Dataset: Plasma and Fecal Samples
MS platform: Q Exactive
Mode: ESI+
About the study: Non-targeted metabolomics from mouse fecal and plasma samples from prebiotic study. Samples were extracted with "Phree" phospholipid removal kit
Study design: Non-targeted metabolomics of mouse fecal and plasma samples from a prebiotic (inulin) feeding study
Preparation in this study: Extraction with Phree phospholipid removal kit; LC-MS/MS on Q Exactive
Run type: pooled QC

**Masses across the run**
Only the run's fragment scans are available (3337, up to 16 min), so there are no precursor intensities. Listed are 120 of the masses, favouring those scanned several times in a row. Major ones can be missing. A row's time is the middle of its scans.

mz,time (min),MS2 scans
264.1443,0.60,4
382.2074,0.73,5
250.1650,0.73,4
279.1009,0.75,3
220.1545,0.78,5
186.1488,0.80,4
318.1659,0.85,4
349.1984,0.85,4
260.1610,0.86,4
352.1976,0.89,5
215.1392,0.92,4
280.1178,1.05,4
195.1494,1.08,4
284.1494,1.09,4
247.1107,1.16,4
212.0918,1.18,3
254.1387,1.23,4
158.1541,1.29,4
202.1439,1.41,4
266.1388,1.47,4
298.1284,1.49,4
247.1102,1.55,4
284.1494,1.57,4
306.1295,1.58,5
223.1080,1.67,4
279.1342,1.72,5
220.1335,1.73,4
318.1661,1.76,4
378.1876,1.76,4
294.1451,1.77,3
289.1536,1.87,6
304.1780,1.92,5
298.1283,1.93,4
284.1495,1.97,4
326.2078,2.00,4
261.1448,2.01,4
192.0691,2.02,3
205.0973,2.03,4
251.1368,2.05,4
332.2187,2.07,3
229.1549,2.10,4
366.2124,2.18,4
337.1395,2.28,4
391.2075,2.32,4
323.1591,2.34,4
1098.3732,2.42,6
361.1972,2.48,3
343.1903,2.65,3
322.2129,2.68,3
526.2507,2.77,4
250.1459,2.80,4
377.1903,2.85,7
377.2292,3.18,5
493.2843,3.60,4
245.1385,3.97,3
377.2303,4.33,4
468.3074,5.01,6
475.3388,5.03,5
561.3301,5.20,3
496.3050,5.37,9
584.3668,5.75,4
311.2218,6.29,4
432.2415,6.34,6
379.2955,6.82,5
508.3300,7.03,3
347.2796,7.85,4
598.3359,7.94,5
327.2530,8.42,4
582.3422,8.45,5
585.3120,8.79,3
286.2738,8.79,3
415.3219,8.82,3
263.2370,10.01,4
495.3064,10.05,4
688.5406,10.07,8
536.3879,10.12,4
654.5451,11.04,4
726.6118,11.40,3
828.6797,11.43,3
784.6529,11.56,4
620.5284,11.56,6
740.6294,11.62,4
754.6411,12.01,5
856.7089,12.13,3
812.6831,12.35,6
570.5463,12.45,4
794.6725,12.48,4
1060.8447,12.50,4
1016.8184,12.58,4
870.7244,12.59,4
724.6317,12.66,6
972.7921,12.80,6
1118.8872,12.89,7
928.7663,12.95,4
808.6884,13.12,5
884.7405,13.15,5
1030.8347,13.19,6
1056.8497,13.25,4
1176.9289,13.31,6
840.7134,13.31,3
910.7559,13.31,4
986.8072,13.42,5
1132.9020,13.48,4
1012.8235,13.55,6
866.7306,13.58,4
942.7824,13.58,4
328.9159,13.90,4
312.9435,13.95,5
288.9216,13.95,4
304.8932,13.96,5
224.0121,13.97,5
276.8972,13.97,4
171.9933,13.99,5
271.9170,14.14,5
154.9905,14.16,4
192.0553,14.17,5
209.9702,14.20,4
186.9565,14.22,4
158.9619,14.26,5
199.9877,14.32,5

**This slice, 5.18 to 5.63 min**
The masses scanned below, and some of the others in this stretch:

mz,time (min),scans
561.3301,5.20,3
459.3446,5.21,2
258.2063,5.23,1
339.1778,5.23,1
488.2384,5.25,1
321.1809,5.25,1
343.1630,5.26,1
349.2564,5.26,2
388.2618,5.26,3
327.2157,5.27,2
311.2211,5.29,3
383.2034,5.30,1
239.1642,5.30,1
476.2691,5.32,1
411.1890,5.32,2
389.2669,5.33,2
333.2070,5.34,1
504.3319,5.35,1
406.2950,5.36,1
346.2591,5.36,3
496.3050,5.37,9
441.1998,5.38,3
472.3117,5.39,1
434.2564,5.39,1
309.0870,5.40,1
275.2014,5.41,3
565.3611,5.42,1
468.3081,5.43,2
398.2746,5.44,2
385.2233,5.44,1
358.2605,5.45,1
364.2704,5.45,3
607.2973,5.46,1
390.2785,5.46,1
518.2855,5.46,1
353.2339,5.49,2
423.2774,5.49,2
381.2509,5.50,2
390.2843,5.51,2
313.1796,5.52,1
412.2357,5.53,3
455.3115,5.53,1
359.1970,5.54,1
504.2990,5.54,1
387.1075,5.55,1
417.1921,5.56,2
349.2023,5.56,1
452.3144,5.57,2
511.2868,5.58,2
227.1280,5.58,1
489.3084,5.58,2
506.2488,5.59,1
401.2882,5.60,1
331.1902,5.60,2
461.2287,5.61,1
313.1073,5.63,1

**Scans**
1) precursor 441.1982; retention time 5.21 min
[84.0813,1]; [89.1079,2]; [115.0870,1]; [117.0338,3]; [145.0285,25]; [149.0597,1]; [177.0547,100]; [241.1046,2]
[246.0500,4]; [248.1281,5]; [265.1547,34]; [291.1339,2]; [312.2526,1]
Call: Tentative formulas, best first: C19H29N4O8+, score 0.36.

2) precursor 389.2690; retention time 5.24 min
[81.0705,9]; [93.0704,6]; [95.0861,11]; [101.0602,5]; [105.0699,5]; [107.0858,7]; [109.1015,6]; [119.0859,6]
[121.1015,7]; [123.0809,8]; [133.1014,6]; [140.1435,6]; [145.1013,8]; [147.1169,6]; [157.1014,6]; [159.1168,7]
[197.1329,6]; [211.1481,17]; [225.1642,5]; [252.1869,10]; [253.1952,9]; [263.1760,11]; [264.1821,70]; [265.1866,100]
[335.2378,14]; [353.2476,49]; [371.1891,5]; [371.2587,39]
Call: Mass differences fit H2O to 371.2587, 2 H2O to 353.2476, 3 H2O to 335.2378. Small ions: 159.1168 C12H15+, 157.1014 C12H13+, 147.1169 C11H15+, 145.1013 C11H13+, 140.1435 C9H18N+, 133.1014 C10H13+, 123.0809 C8H11O+, 121.1015 C9H13+, 119.0859 C9H11+, 109.1015 C8H13+, 107.0858 C8H11+, 101.0602 C5H9O2+, 95.0861 C7H11+, 93.0704 C7H9+, 81.0705 C6H9+.

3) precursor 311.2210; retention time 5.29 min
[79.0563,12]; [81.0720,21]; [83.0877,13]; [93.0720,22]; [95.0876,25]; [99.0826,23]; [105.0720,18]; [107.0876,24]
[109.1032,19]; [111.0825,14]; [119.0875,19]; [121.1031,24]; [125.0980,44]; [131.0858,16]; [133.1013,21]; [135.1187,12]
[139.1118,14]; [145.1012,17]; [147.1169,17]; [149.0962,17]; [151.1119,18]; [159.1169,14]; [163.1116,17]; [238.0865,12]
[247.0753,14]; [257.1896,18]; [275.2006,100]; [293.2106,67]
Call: The ion is C18H31O4+.

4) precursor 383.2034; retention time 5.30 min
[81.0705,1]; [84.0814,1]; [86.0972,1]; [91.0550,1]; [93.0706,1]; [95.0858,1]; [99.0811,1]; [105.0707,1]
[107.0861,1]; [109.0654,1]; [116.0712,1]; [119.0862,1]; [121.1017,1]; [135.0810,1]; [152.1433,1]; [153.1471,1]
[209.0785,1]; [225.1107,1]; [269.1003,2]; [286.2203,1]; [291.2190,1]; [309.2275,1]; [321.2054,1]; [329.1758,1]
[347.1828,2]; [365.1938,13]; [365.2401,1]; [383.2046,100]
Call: Mass differences fit H2O to 365.1938, 2 H2O to 347.1828. Small ions: 152.1433 C10H18N+, 135.0810 C9H11O+, 116.0712 C5H10NO2+, 109.0654 C7H9O+, 107.0861 C8H11+, 95.0858 C7H11+, 93.0706 C7H9+, 91.0550 C7H7+, 86.0972 C5H12N+, 84.0814 C5H10N+, 81.0705 C6H9+.

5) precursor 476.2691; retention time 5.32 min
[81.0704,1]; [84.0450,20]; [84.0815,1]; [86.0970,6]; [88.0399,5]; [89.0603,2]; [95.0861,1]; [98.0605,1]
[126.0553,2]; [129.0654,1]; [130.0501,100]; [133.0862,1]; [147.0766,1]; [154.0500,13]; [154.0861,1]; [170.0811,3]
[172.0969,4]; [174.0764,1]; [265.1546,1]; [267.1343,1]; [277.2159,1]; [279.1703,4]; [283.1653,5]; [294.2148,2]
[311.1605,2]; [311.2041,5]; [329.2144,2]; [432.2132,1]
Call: Small ions: 154.0500 C7H8NO3+, 130.0501 C5H8NO3+, 86.0970 C5H12N+, 84.0450 C4H6NO+. Commonly read as 84.0450 (glutamate or glutamine fragment), though other structures fit.

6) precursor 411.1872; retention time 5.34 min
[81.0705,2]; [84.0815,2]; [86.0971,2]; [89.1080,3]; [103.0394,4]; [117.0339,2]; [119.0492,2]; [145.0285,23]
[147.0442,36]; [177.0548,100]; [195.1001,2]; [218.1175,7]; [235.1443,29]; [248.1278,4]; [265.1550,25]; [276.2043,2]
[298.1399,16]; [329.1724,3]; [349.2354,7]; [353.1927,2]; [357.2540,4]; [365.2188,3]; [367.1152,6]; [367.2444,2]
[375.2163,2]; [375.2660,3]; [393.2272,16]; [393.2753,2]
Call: Tentative formulas, best first: C18H27N4O7+, score 0.15.

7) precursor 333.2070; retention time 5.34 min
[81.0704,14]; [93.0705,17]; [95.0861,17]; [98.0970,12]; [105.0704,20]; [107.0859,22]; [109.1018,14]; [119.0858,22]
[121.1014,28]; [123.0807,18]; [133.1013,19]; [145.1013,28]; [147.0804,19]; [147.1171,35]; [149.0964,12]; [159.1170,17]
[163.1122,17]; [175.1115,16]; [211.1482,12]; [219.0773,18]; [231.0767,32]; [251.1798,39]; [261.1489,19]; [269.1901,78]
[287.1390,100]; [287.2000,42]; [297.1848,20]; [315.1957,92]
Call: Mass differences fit H2O to 315.1957. Small ions: 163.1122 C11H15O+, 159.1170 C12H15+, 149.0964 C10H13O+, 147.1171 C11H15+, 145.1013 C11H13+, 133.1013 C10H13+, 123.0807 C8H11O+, 121.1014 C9H13+, 119.0858 C9H11+, 109.1018 C8H13+, 107.0859 C8H11+, 105.0704 C8H9+, 98.0970 C6H12N+, 95.0861 C7H11+, 93.0705 C7H9+, 81.0704 C6H9+.

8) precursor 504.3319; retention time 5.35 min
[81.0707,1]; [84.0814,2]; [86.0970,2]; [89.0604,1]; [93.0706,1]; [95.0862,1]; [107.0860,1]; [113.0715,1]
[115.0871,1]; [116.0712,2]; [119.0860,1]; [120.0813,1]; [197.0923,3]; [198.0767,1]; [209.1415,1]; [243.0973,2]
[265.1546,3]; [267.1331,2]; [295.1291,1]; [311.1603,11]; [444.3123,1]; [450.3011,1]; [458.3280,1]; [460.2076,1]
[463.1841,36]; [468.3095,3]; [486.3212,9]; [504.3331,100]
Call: Best ion formula, uncertain: C29H46NO6+.

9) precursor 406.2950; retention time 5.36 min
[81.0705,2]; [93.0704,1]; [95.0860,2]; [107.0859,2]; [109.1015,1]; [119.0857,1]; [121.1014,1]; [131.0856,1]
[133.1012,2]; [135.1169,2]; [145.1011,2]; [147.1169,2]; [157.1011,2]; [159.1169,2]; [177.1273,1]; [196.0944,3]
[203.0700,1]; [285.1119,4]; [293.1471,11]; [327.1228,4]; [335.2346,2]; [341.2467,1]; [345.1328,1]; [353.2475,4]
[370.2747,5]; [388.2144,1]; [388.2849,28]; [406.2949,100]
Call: Likely formula C24H39NO4 ([M+H]+, ion C24H40NO4+). Confidence 0.73.
Assigned peaks:
- 406.2949 C24H40NO4+ precursor
- 388.2849 C24H38NO3+ (loss of H2O)
- 370.2747 C24H36NO2+ (loss of 2 H2O)
- 353.2475 C24H33O2+ (loss of 2 H2O + NH3)
- 341.2467 C23H33O2+
- 203.0700 C12H11O3+
- 177.1273 C12H17O+
- 159.1169 C12H15+
- 157.1011 C12H13+
- 147.1169 C11H15+
- 145.1011 C11H13+
- 135.1169 C10H15+
- 133.1012 C10H13+
- 131.0856 C10H11+
- 121.1014 C9H13+
- 119.0857 C9H11+
- 109.1015 C8H13+
- 107.0859 C8H11+
- 95.0860 C7H11+
- 93.0704 C7H9+
- 81.0705 C6H9+
Chance of each structure for C24H39NO4 [M+H]+:
- CC(CCC(=O)O)C1CCC2C3C(=NO)CC4CC(O)CCC4(C)C3CCC12C 0.13
- CC(CCC(=O)O)C1CCC2C3NC(=O)CC4CC(O)CCC4(C)C3CCC12C 0.10
- CC(CCC(=O)O)C1CCC2C3CCC4CC(O)CCC4(C)C3CC(=O)NC12C 0.06
- CC(CCC(=O)O)C1CCC2C3C(N)C(=O)C4CC(O)CCC4(C)C3CCC12C (in silico) 0.06
- CC(CCC(=O)O)C1CCC2C1(C)CCC1C3(C)CCC(O)CC3CC(=O)C12N 0.04
- something else 0.61

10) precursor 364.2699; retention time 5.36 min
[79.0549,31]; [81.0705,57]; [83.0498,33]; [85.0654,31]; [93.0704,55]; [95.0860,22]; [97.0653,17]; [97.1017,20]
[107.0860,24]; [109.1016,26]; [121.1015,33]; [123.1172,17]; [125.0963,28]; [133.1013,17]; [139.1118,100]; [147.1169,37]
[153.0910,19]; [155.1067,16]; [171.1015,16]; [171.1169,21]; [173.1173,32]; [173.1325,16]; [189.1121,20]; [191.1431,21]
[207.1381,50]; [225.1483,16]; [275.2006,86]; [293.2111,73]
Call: Tentatively the lipid FA 18:1;O4 (C18H34O6, [M+NH4]+). Confidence 0.71.
Assigned peaks:
- 293.2111 C18H29O3+
- 275.2006 C18H27O2+
- 191.1431 C13H19O+
- 189.1121 C9H17O4+
- 173.1325 C13H17+
- 173.1173 C9H17O3+
- 171.1169 C13H15+
- 171.1015 C9H15O3+
- 155.1067 C9H15O2+
- 153.0910 C9H13O2+
- 147.1169 C11H15+
- 139.1118 C9H15O+
- 133.1013 C10H13+
- 125.0963 C8H13O+
- 123.1172 C9H15+
- 121.1015 C9H13+
- 109.1016 C8H13+
- 107.0860 C8H11+
- 97.1017 C7H13+
- 97.0653 C6H9O+
- 95.0860 C7H11+
- 93.0704 C7H9+
- 85.0654 C5H9O+
- 83.0498 C5H7O+
- 81.0705 C6H9+
- 79.0549 C6H7+

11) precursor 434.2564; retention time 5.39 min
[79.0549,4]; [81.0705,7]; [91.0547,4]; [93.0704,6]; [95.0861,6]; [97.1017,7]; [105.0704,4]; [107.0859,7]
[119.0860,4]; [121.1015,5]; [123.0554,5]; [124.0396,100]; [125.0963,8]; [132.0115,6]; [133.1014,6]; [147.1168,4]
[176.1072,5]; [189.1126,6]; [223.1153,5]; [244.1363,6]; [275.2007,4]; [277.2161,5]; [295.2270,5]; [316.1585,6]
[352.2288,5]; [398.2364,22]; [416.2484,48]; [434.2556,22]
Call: Likely formula C21H39NO6S ([M+H]+, ion C21H40NO6S+). Confidence 0.87.
Assigned peaks:
- 434.2556 C21H40NO6S+ precursor
- 416.2484 C21H38NO5S+ (loss of H2O)
- 398.2364 C21H36NO4S+ (loss of 2 H2O)
- 316.1585 C15H26NO4S+
- 295.2270 C18H31O3+
- 277.2161 C18H29O2+
- 244.1363 C12H22NO2S+
- 223.1153 C13H19OS+
- 189.1126 C9H17O4+
- 176.1072 C11H14NO+
- 147.1168 C11H15+
- 133.1014 C10H13+
- 132.0115 C4H6NO2S+
- 125.0963 C8H13O+
- 124.0396 C6H6NO2+
- 121.1015 C9H13+
- 107.0859 C8H11+
- 105.0704 C8H9+
- 97.1017 C7H13+
- 95.0861 C7H11+
- 93.0704 C7H9+
- 81.0705 C6H9+
- 79.0549 C6H7+

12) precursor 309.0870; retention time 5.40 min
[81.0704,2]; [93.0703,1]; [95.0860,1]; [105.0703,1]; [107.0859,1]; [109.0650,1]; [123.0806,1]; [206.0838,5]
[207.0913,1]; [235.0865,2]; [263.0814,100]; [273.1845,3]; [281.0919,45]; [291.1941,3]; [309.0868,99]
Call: Likely Flazin, O=C(O)c1cc2c([nH]c3ccccc32)c(-c2ccc(CO)o2)n1 (C17H12N2O4, [M+H]+). Confidence 0.76.
Assigned peaks:
- 309.0868 C17H13N2O4+ precursor
- 281.0919 C16H13N2O3+ (loss of CO)
- 263.0814 C16H11N2O2+ (loss of CH2O2)
Chance of each structure for C17H12N2O4 [M+H]+:
- Flazin, O=C(O)c1cc2c([nH]c3ccccc32)c(-c2ccc(CO)o2)n1 0.76
- something else 0.24

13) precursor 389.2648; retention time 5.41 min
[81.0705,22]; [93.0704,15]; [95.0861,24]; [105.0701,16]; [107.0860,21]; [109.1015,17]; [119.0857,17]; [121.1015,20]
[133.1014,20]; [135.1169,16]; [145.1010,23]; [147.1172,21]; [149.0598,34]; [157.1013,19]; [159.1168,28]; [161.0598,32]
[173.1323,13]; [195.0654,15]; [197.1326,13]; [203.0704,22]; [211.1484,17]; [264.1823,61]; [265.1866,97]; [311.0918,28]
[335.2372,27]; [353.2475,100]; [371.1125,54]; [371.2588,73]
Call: Small ions: 173.1323 C13H17+, 159.1168 C12H15+, 157.1013 C12H13+, 147.1172 C11H15+, 145.1010 C11H13+, 135.1169 C10H15+, 133.1014 C10H13+, 121.1015 C9H13+, 119.0857 C9H11+, 109.1015 C8H13+, 107.0860 C8H11+, 105.0701 C8H9+, 95.0861 C7H11+, 93.0704 C7H9+, 81.0705 C6H9+.

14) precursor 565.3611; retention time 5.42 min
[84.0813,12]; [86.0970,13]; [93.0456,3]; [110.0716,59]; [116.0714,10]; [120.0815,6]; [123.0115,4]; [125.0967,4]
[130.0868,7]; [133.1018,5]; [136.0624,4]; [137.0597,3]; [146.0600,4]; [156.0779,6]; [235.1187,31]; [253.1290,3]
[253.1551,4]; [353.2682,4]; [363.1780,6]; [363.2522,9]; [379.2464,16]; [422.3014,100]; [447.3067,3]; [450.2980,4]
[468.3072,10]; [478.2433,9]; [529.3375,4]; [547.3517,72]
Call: Mass differences fit H2O to 547.3517. Small ions: 133.1018 C10H13+, 130.0868 C6H12NO2+, 120.0815 C8H10N+, 116.0714 C5H10NO2+, 86.0970 C5H12N+, 84.0813 C5H10N+.

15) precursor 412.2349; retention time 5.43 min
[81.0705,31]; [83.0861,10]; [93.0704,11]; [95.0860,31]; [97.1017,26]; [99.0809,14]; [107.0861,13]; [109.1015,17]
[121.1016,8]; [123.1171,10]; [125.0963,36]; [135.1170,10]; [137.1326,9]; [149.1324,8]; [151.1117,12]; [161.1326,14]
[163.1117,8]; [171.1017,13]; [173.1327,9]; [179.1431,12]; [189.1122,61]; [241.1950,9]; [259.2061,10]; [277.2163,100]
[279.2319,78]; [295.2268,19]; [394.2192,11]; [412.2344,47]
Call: Best ion formula, uncertain: C18H38NO7S+. Confidence 0.72.
Assigned peaks:
- 412.2344 C18H38NO7S+ precursor
- 189.1122 C9H17O4+
- 179.1431 C12H19O+
- 173.1327 C13H17+
- 171.1017 C9H15O3+
- 163.1117 C11H15O+
- 161.1326 C12H17+
- 151.1117 C10H15O+
- 149.1324 C11H17+
- 137.1326 C10H17+
- 135.1170 C10H15+
- 125.0963 C8H13O+
- 123.1171 C9H15+
- 121.1016 C9H13+
- 109.1015 C8H13+
- 107.0861 C8H11+
- 99.0809 C6H11O+
- 97.1017 C7H13+
- 95.0860 C7H11+
- 93.0704 C7H9+
- 83.0861 C6H11+
- 81.0705 C6H9+

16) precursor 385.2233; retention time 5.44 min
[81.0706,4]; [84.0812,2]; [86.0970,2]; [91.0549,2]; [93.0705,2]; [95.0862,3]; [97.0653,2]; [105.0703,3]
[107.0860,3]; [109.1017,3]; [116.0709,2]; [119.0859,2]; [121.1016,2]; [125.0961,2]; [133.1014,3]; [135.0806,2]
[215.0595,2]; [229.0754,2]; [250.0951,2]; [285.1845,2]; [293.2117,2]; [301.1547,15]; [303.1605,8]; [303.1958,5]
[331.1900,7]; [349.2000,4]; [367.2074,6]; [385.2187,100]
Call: Tentative formulas, best first: C21H29N4O3+, score 0.30. Small ions: 135.0806 C9H11O+, 133.1014 C10H13+, 125.0961 C8H13O+, 121.1016 C9H13+, 119.0859 C9H11+, 116.0709 C5H10NO2+, 109.1017 C8H13+, 107.0860 C8H11+, 105.0703 C8H9+, 97.0653 C6H9O+, 95.0862 C7H11+, 93.0705 C7H9+, 91.0549 C7H7+, 86.0970 C5H12N+, 84.0812 C5H10N+, 81.0706 C6H9+.

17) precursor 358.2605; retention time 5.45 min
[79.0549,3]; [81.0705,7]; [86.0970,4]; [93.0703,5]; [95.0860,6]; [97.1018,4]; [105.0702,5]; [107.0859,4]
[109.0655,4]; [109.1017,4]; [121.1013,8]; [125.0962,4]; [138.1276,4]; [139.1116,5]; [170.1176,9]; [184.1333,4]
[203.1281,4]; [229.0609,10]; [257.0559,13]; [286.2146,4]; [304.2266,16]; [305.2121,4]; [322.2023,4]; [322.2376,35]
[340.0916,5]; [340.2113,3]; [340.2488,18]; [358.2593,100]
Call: Likely formula C19H35NO5 ([M+H]+, ion C19H36NO5+). Confidence 0.73.
Assigned peaks:
- 358.2593 C19H36NO5+ precursor
- 340.2488 C19H34NO4+ (loss of H2O)
- 322.2376 C19H32NO3+ (loss of 2 H2O)
- 305.2121 C19H29O3+ (loss of 2 H2O + NH3)
- 304.2266 C19H30NO2+ (loss of 3 H2O)
- 203.1281 C10H19O4+
- 184.1333 C10H18NO2+
- 170.1176 C9H16NO2+
- 139.1116 C9H15O+
- 138.1276 C9H16N+
- 125.0962 C8H13O+
- 121.1013 C9H13+
- 109.1017 C8H13+
- 109.0655 C7H9O+
- 107.0859 C8H11+
- 105.0702 C8H9+
- 97.1018 C7H13+
- 95.0860 C7H11+
- 93.0703 C7H9+
- 86.0970 C5H12N+
- 81.0705 C6H9+
- 79.0549 C6H7+

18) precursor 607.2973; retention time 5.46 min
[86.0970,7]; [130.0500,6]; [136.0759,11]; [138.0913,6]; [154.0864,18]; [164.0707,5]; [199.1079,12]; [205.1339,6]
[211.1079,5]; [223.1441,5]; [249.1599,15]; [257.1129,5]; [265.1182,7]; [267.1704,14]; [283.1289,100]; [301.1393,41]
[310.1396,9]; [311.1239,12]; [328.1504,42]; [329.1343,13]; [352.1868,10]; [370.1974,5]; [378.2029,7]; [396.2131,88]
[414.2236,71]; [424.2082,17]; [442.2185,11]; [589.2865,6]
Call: Tentative formulas, best first: C29H43N4O10+, score 0.20. Small ions: 154.0864 C8H12NO2+, 138.0913 C8H12NO+, 136.0759 C8H10NO+, 130.0500 C5H8NO3+, 86.0970 C5H12N+.

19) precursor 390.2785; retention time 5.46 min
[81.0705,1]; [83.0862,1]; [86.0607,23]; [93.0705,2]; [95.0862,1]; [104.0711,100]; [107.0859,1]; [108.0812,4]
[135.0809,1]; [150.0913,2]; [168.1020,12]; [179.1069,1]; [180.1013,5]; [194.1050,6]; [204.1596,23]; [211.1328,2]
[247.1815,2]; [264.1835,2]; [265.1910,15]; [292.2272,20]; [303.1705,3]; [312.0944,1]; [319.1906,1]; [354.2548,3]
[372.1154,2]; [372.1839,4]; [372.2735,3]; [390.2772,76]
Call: Small ions: 104.0711 C4H10NO2+, 86.0607 C4H8NO+.

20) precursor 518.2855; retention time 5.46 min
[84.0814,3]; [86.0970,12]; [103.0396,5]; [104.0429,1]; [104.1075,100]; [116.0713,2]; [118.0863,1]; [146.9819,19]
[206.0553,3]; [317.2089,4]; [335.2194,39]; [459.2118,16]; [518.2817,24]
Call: Likely formula C23H46NO8P ([M+Na]+, ion C23H46NNaO8P+). Confidence 0.81. Likely class: Glycerophospholipids.
Assigned peaks:
- 518.2817 C23H46NNaO8P+ precursor
- 459.2118 C20H37NaO8P+ (loss of C3H9N)
- 335.2194 C18H32NaO4+
- 146.9819 C2H5NaO4P+
- 104.1075 C5H14NO+
- 103.0396 C4H7O3+
- 86.0970 C5H12N+

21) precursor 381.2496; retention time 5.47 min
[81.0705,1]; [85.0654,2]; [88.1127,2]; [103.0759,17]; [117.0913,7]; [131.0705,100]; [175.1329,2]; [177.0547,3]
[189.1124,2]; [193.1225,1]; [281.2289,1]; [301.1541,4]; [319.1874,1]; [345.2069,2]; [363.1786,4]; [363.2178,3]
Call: Best ion formula, uncertain: C18H37O8+. Confidence 0.61.
Assigned peaks:
- 131.0705 C6H11O3+
- 117.0913 C6H13O2+
- 103.0759 C5H11O2+
Chance of each structure for C18H36O8 [M+H]+:
- CC(O)COC(C)COC(C)COC(C)COC(C)COC(C)C(=O)O (in silico) 0.13
- something else 0.87

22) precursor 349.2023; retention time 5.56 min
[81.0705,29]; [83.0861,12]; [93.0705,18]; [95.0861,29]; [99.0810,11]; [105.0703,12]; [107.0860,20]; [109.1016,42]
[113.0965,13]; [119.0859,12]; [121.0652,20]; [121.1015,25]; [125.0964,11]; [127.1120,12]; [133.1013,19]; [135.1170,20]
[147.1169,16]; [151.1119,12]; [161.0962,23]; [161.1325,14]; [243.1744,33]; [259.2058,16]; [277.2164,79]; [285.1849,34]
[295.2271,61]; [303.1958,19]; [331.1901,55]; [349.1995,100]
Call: Likely formula C20H28O5 ([M+H]+, ion C20H29O5+). Confidence 0.81.
Assigned peaks:
- 349.1995 C20H29O5+ precursor
- 331.1901 C20H27O4+ (loss of H2O)
- 303.1958 C19H27O3+ (loss of CH2O2)
- 285.1849 C19H25O2+ (loss of CH2O2 + H2O)
- 277.2164 C18H29O2+ (loss of C2O3)
- 259.2058 C18H27O+ (loss of C2H2O4)
- 243.1744 C17H23O+
- 161.1325 C12H17+
- 161.0962 C11H13O+
- 151.1119 C10H15O+
- 147.1169 C11H15+
- 135.1170 C10H15+
- 133.1013 C10H13+
- 127.1120 C8H15O+
- 125.0964 C8H13O+
- 121.1015 C9H13+
- 121.0652 C8H9O+
- 119.0859 C9H11+
- 113.0965 C7H13O+
- 109.1016 C8H13+
- 107.0860 C8H11+
- 105.0703 C8H9+
- 99.0810 C6H11O+
- 95.0861 C7H11+
- 93.0705 C7H9+
- 83.0861 C6H11+
- 81.0705 C6H9+

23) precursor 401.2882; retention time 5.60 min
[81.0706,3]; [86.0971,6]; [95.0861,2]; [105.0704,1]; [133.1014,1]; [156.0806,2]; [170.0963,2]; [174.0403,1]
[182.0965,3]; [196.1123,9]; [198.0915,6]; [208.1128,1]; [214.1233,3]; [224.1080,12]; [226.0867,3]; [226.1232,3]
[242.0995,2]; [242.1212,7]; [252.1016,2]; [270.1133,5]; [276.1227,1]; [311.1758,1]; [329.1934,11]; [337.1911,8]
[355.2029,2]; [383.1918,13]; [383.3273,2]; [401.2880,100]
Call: Small ions: 170.0963 C12H12N+, 156.0806 C11H10N+, 133.1014 C10H13+, 105.0704 C8H9+, 95.0861 C7H11+, 86.0971 C5H12N+, 81.0706 C6H9+. Commonly read as 86.0971 (leucine or isoleucine immonium), though other structures fit.

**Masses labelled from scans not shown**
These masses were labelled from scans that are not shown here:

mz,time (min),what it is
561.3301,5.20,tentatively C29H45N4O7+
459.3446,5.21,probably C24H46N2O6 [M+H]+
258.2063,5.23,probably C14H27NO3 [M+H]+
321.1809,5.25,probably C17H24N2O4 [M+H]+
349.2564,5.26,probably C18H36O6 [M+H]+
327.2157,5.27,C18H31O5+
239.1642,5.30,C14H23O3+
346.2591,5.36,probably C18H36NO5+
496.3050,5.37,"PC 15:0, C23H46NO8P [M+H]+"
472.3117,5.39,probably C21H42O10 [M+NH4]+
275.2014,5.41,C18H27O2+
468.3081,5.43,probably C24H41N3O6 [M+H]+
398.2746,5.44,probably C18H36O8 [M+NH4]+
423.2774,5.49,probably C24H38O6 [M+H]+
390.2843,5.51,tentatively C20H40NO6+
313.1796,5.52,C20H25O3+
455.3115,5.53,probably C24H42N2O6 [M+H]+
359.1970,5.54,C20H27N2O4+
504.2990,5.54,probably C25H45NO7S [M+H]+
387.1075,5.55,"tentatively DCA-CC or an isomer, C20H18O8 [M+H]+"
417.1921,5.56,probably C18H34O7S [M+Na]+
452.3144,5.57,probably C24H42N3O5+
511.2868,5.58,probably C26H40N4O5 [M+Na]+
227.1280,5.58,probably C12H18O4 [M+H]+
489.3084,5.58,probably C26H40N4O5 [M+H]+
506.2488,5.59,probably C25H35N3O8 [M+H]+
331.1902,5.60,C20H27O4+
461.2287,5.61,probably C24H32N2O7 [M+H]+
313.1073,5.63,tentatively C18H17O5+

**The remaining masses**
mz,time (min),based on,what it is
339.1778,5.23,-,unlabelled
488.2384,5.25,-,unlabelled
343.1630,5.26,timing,probably [M+Na]+ of the molecule that gives 321.1809 (C17H24N2O4)
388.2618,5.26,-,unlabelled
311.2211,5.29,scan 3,probably C18H31O4+
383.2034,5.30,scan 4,unlabelled
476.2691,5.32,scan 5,unlabelled
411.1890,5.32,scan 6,unlabelled
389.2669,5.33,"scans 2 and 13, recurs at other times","unlabelled (perhaps background, or a peak's tail)"
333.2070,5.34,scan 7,unlabelled
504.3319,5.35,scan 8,tentatively C29H46NO6+
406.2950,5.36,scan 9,probably C24H39NO4 [M+H]+
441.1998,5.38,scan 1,unlabelled
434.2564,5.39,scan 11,probably C21H39NO6S [M+H]+
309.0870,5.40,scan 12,"likely Flazin, C17H12N2O4 [M+H]+"
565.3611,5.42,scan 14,unlabelled
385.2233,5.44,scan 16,unlabelled
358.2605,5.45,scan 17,probably C19H35NO5 [M+H]+
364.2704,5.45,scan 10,"tentatively FA 18:1;O4, C18H34O6 [M+NH4]+"
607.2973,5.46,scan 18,unlabelled
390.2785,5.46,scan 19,unlabelled
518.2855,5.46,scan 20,probably C23H46NO8P [M+Na]+
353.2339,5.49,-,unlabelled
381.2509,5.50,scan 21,tentatively C18H37O8+
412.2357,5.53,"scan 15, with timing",probably [M+NH4]+ of the molecule that gives 417.1921 (C18H34O7S)
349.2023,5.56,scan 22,probably C20H28O5 [M+H]+
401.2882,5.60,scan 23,unlabelled

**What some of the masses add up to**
- At 5.25 min, 2 masses probably come from one molecule, C17H24N2O4: 321.1809 [M+H]+ and 343.1630 [M+Na]+.
- At 5.56 min, 2 masses probably come from one molecule, C18H34O7S: 417.1921 [M+Na]+ and 412.2357 [M+NH4]+.